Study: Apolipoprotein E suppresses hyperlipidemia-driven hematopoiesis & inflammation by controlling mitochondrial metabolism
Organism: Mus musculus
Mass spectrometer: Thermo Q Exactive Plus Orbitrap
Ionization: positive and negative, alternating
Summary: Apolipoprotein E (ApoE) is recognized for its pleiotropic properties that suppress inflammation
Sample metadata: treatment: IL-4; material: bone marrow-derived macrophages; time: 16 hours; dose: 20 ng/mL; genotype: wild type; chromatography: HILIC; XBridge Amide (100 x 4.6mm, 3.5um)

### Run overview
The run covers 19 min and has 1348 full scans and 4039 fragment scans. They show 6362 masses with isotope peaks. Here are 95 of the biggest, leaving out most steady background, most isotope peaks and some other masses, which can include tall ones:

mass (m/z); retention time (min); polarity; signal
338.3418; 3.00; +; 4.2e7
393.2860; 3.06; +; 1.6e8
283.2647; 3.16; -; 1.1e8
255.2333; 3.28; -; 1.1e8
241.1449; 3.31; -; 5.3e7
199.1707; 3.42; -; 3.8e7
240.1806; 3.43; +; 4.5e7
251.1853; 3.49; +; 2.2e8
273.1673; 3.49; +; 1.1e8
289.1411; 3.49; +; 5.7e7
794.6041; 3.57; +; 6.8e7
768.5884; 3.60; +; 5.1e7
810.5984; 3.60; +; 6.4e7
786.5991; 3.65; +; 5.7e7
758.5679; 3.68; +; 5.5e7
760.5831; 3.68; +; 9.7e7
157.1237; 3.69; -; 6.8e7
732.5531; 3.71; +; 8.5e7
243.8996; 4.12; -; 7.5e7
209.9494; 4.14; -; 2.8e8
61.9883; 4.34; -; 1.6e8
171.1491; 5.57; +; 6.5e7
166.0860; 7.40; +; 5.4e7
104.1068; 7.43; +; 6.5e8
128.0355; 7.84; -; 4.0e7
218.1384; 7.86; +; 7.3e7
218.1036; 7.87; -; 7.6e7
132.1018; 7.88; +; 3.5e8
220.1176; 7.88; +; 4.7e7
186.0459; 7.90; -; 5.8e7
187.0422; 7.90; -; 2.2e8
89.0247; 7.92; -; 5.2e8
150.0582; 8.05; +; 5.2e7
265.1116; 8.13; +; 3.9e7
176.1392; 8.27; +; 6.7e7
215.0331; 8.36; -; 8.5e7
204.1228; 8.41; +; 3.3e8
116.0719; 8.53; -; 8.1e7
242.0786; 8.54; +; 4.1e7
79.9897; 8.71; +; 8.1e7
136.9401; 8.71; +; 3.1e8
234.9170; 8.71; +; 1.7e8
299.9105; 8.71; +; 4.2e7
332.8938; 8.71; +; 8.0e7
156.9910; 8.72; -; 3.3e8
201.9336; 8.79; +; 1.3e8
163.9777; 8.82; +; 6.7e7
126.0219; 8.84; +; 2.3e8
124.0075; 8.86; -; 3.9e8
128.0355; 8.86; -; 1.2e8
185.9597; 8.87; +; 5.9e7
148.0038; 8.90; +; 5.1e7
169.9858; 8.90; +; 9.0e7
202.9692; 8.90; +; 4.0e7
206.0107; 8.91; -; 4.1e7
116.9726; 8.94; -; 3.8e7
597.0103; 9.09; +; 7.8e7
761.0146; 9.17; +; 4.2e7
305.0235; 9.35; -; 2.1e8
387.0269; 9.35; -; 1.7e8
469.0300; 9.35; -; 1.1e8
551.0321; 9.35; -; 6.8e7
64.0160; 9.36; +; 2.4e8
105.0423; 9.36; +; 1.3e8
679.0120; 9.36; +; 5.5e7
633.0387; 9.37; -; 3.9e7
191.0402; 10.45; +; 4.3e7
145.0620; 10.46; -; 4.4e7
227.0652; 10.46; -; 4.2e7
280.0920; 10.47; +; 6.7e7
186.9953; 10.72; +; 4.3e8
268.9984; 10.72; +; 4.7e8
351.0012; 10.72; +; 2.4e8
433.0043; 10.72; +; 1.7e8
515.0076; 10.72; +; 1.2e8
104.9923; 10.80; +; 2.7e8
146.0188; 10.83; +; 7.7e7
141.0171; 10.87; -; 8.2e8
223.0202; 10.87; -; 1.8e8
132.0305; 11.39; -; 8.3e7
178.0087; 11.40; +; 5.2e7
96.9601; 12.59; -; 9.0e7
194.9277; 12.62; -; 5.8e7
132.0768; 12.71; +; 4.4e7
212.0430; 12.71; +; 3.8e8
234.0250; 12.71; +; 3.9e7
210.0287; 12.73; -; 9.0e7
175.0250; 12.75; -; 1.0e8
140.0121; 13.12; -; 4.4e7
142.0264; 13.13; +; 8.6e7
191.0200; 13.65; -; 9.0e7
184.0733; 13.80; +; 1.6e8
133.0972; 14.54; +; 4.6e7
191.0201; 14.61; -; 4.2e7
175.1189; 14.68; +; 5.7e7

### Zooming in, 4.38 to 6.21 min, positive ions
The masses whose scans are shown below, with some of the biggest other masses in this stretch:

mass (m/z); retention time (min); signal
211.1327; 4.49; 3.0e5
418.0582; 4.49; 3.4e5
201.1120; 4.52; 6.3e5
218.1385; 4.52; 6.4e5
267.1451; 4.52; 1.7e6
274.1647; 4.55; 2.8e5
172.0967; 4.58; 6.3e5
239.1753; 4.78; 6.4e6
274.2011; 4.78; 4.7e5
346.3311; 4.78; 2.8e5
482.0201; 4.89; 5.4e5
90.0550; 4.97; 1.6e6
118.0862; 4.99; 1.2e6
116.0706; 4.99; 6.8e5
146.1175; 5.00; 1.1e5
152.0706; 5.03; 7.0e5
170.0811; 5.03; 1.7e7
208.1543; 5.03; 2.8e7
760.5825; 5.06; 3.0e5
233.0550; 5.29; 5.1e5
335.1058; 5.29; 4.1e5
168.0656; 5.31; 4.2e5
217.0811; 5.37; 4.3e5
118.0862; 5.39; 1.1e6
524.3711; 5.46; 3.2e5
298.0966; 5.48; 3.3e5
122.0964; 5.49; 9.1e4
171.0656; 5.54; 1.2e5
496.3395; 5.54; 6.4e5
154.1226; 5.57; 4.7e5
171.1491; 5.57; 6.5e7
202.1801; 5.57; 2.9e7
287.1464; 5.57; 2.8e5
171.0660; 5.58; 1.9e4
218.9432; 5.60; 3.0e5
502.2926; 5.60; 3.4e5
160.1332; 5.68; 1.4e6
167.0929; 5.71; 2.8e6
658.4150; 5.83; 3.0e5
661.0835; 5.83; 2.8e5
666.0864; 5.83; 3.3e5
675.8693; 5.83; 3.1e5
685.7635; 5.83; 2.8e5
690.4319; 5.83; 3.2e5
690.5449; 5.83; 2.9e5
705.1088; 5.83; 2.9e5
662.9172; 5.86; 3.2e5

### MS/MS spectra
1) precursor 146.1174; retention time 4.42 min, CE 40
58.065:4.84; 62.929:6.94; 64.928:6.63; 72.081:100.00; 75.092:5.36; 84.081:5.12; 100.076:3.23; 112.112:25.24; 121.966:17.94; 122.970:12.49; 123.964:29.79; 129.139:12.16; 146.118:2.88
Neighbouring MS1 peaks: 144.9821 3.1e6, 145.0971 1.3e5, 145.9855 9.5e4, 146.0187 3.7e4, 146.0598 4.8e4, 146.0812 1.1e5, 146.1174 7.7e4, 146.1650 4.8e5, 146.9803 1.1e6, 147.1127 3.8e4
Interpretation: Ion formula probably C7H16NO2+. The call may need more than this one scan. The spectrum may be mixed.
Peak formulas, by exact mass: 58.065 = C3H8N+ (C4H8O2 lost); 72.081 = C4H10N+ (C3H6O2 lost); 84.081 = C5H10N+ (C2H6O2 lost); 146.118 = C7H16NO2+ (precursor)

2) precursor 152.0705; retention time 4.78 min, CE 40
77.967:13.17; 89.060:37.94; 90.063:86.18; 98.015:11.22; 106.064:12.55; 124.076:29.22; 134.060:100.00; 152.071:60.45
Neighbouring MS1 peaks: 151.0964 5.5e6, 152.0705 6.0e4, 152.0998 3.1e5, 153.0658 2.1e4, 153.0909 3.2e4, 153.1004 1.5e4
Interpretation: Ion formula C8H10NO2+; adduct and structure open.
Peak formulas, by exact mass: 106.064 = C7H8N+ (CH2O2 lost); 124.076 = C7H10NO+ (CO lost); 134.060 = C8H8NO+ (H2O lost); 152.071 = C8H10NO2+ (precursor)

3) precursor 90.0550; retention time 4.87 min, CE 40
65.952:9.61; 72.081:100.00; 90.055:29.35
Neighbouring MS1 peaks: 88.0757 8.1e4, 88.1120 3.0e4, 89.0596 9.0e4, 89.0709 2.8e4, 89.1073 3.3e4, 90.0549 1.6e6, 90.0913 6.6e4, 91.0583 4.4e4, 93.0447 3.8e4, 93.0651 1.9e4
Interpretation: Ion formula probably C3H8NO2+. Much of the strong signal is not assigned to this ion.

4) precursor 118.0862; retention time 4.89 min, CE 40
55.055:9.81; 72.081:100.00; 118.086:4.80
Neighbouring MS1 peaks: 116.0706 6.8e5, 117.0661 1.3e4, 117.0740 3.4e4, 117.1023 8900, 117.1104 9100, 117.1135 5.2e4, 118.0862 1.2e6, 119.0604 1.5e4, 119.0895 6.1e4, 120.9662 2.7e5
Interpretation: Ion formula C5H12NO2+; adduct and structure open. Likely class: Carboxylic acids and derivatives.
Peak formulas, by exact mass: 55.055 = C4H7+ (CH5NO2 lost); 72.081 = C4H10N+ (CH2O2 lost); 118.086 = C5H12NO2+ (precursor)

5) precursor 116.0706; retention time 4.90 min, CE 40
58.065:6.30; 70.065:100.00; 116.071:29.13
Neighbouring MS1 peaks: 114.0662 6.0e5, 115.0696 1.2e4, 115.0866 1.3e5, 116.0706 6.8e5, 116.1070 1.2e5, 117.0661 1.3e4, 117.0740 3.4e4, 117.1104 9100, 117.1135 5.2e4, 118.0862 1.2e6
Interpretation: Ion formula C5H10NO2+; adduct and structure open. Likely class: Carboxylic acids and derivatives.
Peak formulas, by exact mass: 58.065 = C3H8N+ (C2H2O2 lost); 70.065 = C4H8N+ (CH2O2 lost); 116.071 = C5H10NO2+ (precursor)
Possible structures for C5H9NO2 [M+H]+ (probability): Proline, O=C(O)C1CCCN1 (34%); Allylglycine, C=CCC(N)C(=O)O (3%); not listed (63%)

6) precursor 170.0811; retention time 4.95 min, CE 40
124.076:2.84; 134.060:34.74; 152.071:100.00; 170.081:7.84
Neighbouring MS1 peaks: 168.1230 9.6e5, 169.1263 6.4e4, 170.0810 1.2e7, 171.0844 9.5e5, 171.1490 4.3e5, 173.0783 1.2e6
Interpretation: Likely pyridoxine, Cc1ncc(CO)c(CO)c1O or a close isomer (C8H11NO3, [M+H]+). Likely class: Pyridines and derivatives.
Peak formulas, by exact mass: 134.060 = C8H8NO+ (2 H2O lost); 152.071 = C8H10NO2+ (H2O lost); 170.081 = C8H12NO3+ (precursor)
Possible structures for C8H11NO3 [M+H]+ (probability): pyridoxine, Cc1ncc(CO)c(CO)c1O (46%); not listed (54%)

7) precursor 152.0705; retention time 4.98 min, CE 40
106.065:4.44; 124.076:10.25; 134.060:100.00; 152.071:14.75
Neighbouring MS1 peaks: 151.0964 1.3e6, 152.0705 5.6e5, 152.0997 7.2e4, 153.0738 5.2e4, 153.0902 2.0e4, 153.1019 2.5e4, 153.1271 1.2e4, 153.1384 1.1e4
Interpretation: Elutes with scan 6, and together they fit one molecule, C8H11NO3, as [M+H]+ there and [M+H-H2O]+ here. That would make the ion C8H10NO2+.
Peak formulas, by exact mass: 106.065 = C7H8N+ (CH2O2 lost); 124.076 = C7H10NO+ (CO lost); 134.060 = C8H8NO+ (H2O lost); 152.071 = C8H10NO2+ (precursor)

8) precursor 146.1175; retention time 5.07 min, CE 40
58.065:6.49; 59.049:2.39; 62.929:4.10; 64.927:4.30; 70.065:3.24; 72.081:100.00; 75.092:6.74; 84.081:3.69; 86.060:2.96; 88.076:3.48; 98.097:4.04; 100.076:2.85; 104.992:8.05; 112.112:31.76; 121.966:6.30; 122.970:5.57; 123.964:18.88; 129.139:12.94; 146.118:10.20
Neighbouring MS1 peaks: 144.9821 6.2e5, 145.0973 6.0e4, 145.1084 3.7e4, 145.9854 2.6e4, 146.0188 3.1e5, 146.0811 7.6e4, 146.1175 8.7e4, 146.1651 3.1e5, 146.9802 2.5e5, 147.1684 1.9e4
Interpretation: Ion formula C7H16NO2+; adduct and structure open. Likely class: Carboxylic acids and derivatives.
Peak formulas, by exact mass: 58.065 = C3H8N+ (C4H8O2 lost); 72.081 = C4H10N+ (C3H6O2 lost); 98.097 = C6H12N+ (CH4O2 lost); 146.118 = C7H16NO2+ (precursor)

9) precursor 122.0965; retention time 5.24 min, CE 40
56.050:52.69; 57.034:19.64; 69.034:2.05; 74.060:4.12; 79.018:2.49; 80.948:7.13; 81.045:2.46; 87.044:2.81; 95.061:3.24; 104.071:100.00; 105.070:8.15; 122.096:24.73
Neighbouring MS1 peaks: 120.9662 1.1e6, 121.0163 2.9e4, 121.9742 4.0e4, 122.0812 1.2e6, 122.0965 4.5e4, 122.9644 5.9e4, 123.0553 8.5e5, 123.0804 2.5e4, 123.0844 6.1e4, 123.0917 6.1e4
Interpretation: Ion formula C8H12N+; adduct and structure open. The spectrum may be mixed.

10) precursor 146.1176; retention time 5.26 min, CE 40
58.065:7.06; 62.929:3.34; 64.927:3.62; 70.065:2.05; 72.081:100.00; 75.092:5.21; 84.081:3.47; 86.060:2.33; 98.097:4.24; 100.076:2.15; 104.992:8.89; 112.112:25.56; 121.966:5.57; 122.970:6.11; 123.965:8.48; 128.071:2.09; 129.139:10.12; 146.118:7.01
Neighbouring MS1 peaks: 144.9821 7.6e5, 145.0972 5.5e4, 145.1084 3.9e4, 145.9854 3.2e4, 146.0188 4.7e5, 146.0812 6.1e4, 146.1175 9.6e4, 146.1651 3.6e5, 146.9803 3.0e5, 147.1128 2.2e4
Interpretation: Ion formula C7H16NO2+; adduct and structure open. Likely class: Carboxylic acids and derivatives.
Peak formulas, by exact mass: 58.065 = C3H8N+ (C4H8O2 lost); 72.081 = C4H10N+ (C3H6O2 lost); 98.097 = C6H12N+ (CH4O2 lost); 146.118 = C7H16NO2+ (precursor)

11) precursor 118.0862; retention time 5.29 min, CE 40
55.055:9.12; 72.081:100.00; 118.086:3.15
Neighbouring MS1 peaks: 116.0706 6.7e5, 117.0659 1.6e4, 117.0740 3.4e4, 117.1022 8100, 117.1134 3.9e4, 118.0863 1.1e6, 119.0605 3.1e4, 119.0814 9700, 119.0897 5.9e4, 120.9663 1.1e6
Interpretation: Ion formula C5H12NO2+; adduct and structure open. Likely class: Carboxylic acids and derivatives.
Peak formulas, by exact mass: 55.055 = C4H7+ (CH5NO2 lost); 72.081 = C4H10N+ (CH2O2 lost); 118.086 = C5H12NO2+ (precursor)

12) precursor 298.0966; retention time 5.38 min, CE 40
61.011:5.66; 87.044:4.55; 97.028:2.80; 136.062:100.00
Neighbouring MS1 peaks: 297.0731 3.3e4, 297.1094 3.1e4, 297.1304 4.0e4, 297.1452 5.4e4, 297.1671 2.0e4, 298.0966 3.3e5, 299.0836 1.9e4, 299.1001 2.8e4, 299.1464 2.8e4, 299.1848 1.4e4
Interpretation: Best structure, with high confidence: 5'-methylthioadenosine, CSCC1OC(n2cnc3c(N)ncnc32)C(O)C1O (C11H15N5O3S, [M+H]+). Likely class: 5'-deoxyribonucleosides.
Peak formulas, by exact mass: 61.011 = C2H5S+; 87.044 = C4H7O2+; 136.062 = C5H6N5+ protonated adenine
Possible structures for C11H15N5O3S [M+H]+ (probability): 5'-methylthioadenosine, CSCC1OC(n2cnc3c(N)ncnc32)C(O)C1O (96%); not listed (4%)

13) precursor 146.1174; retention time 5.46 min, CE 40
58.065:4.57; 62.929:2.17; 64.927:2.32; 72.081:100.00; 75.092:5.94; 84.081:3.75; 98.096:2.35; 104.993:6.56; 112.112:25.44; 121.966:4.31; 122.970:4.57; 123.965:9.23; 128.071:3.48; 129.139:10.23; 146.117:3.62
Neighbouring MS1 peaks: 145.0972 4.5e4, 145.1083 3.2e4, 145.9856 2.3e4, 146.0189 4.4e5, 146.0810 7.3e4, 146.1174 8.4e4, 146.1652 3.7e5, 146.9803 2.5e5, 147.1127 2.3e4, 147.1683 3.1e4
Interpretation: Ion formula C7H16NO2+; adduct and structure open. Likely class: Carboxylic acids and derivatives.
Peak formulas, by exact mass: 58.065 = C3H8N+ (C4H8O2 lost); 72.081 = C4H10N+ (C3H6O2 lost); 146.117 = C7H16NO2+ (precursor)

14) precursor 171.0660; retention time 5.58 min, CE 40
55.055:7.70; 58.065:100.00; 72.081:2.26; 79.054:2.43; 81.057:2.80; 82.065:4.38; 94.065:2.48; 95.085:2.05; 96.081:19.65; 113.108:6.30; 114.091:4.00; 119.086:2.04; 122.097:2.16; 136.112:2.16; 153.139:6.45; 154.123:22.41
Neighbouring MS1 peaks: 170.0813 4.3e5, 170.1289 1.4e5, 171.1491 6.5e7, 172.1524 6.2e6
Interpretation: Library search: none. No formula scored well. Small ions: 55.055 C4H7+. The spectrum may be mixed.

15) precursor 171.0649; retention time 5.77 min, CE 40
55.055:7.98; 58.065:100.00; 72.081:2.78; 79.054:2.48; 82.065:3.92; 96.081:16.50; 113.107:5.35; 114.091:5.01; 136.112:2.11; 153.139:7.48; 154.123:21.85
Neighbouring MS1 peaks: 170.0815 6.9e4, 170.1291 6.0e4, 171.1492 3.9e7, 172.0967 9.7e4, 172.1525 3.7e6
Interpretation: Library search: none. Ranked ion formulas (unconfirmed): C7H8N4Na+ 0.08. Small ions: 55.055 C4H7+. The spectrum may be mixed.

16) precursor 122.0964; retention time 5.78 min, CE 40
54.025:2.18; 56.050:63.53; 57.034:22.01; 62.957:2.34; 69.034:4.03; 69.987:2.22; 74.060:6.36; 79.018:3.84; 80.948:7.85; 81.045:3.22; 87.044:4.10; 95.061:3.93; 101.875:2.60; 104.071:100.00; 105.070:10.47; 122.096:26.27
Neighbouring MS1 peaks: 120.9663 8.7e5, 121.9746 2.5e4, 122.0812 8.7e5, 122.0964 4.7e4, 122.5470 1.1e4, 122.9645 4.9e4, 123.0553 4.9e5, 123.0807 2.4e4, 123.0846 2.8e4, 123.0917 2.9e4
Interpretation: Ion formula C8H12N+; adduct and structure open. The spectrum may be mixed.

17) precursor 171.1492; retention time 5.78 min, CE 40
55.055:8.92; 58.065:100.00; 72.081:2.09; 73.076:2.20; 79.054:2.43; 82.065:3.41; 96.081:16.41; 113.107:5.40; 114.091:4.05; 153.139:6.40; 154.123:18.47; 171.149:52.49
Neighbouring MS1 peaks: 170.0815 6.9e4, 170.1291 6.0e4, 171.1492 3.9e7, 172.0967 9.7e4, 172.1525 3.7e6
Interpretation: C9H19N2O+; most likely C9H18N2O as [M+H]+. No structure assigned.
Peak formulas, by exact mass: 55.055 = C4H7+ (C5H12N2O lost); 58.065 = C3H8N+ (C6H11NO lost); 96.081 = C6H10N+ (C3H9NO lost); 113.107 = C6H13N2+ (C3H6O lost); 114.091 = C6H12NO+ (C3H7N lost); 153.139 = C9H17N2+ (H2O lost); 154.123 = C9H16NO+ (NH3 lost); 171.149 = C9H19N2O+ (precursor)
Possible structures for C9H18N2O [M+H]+ (probability): CC1(C)CC(=NO)CC(C)(C)N1 (38%); not listed (62%)

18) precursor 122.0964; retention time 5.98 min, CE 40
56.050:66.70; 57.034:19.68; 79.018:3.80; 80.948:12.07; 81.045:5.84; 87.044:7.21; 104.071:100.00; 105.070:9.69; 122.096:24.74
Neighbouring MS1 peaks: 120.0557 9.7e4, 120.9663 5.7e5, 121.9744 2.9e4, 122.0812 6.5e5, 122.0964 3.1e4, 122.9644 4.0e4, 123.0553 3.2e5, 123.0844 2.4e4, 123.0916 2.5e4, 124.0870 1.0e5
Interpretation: Ion formula C8H12N+; adduct and structure open. The spectrum may be mixed.

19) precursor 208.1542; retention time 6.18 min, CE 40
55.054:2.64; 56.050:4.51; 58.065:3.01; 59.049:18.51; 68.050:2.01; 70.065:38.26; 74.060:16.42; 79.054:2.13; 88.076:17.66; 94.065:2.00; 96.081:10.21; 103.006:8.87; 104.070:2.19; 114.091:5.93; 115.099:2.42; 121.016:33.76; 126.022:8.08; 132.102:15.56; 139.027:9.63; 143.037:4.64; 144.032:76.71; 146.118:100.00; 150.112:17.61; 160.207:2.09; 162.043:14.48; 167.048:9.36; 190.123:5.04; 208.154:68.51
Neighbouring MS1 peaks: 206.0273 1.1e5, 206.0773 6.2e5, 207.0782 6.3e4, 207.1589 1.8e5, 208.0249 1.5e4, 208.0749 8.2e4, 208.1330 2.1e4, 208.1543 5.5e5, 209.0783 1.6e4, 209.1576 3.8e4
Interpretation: Ion formula C9H22NO4+; adduct and structure open.
Peak formulas, by exact mass: 56.050 = C3H6N+; 59.049 = C3H7O+ (C6H15NO3 lost); 70.065 = C4H8N+; 74.060 = C3H8NO+ (C6H14O3 lost); 88.076 = C4H10NO+ (C5H12O3 lost); 96.081 = C6H10N+; 114.091 = C6H12NO+; 132.102 = C6H14NO2+ (C3H8O2 lost); 146.118 = C7H16NO2+ (C2H6O2 lost); 150.112 = C6H16NO3+ (C3H6O lost); 208.154 = C9H22NO4+ (precursor)
Possible structures for C9H22NO4 [M]+ (probability): tris(2-hydroxyethyl)-(2-hydroxypropyl)azanium, CC(O)C[N+](CCO)(CCO)CCO (19%); not listed (81%)

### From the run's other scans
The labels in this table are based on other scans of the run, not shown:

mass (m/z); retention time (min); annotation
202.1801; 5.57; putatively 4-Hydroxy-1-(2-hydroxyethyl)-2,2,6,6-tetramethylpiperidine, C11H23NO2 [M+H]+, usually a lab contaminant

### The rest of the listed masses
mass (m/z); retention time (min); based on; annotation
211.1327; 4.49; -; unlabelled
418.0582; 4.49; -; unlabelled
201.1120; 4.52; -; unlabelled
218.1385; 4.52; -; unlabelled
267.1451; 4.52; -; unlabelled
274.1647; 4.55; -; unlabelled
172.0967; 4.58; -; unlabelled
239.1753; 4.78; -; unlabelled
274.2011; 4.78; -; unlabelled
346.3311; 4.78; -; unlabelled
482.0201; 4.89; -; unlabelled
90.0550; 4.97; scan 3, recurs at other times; tentatively C3H8NO2+ (the spectrum may be mixed) (perhaps background, or a peak's tail)
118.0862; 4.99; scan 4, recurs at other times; C5H12NO2+ (perhaps background, or a peak's tail)
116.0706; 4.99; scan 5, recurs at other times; C5H10NO2+ (perhaps background, or a peak's tail)
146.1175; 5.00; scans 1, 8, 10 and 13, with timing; C7H16NO2+, probably an in-source fragment of the molecule that gives 208.1543 (C9H22NO4+)
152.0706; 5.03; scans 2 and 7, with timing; probably [M+H-H2O]+ of the molecule that gives 170.0811 (likely pyridoxine or an isomer)
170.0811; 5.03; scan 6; likely pyridoxine or an isomer, C8H11NO3 [M+H]+
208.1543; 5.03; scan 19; C9H22NO4+
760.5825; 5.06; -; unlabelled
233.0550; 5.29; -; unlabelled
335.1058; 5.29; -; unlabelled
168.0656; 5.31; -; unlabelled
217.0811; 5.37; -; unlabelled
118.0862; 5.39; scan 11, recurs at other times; C5H12NO2+ (perhaps background, or a peak's tail)
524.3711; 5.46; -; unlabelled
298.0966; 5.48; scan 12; 5'-methylthioadenosine, C11H15N5O3S [M+H]+
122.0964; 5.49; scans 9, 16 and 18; probably C8H12N+ (the spectrum may be mixed)
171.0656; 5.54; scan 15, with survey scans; probably an isotope peak of 168.0656
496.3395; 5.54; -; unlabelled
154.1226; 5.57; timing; probably [M+H-NH3]+ of the molecule that gives 171.1491 (C9H18N2O)
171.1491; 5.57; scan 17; probably C9H18N2O [M+H]+
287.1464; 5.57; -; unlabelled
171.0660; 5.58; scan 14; unlabelled
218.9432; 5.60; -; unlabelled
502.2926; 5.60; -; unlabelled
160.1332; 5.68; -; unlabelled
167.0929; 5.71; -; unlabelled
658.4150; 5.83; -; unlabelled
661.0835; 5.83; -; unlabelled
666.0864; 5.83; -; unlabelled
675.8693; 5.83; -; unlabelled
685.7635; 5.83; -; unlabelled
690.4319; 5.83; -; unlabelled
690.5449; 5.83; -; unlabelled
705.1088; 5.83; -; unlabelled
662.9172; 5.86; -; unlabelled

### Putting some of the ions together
- At 5.03 min, 2 masses probably come from one molecule, likely pyridoxine or an isomer (C8H11NO3): 170.0811 [M+H]+ and 152.0706 [M+H-H2O]+.
- At 5.57 min, 2 masses probably come from one molecule, C9H18N2O: 171.1491 [M+H]+ and 154.1226 [M+H-NH3]+.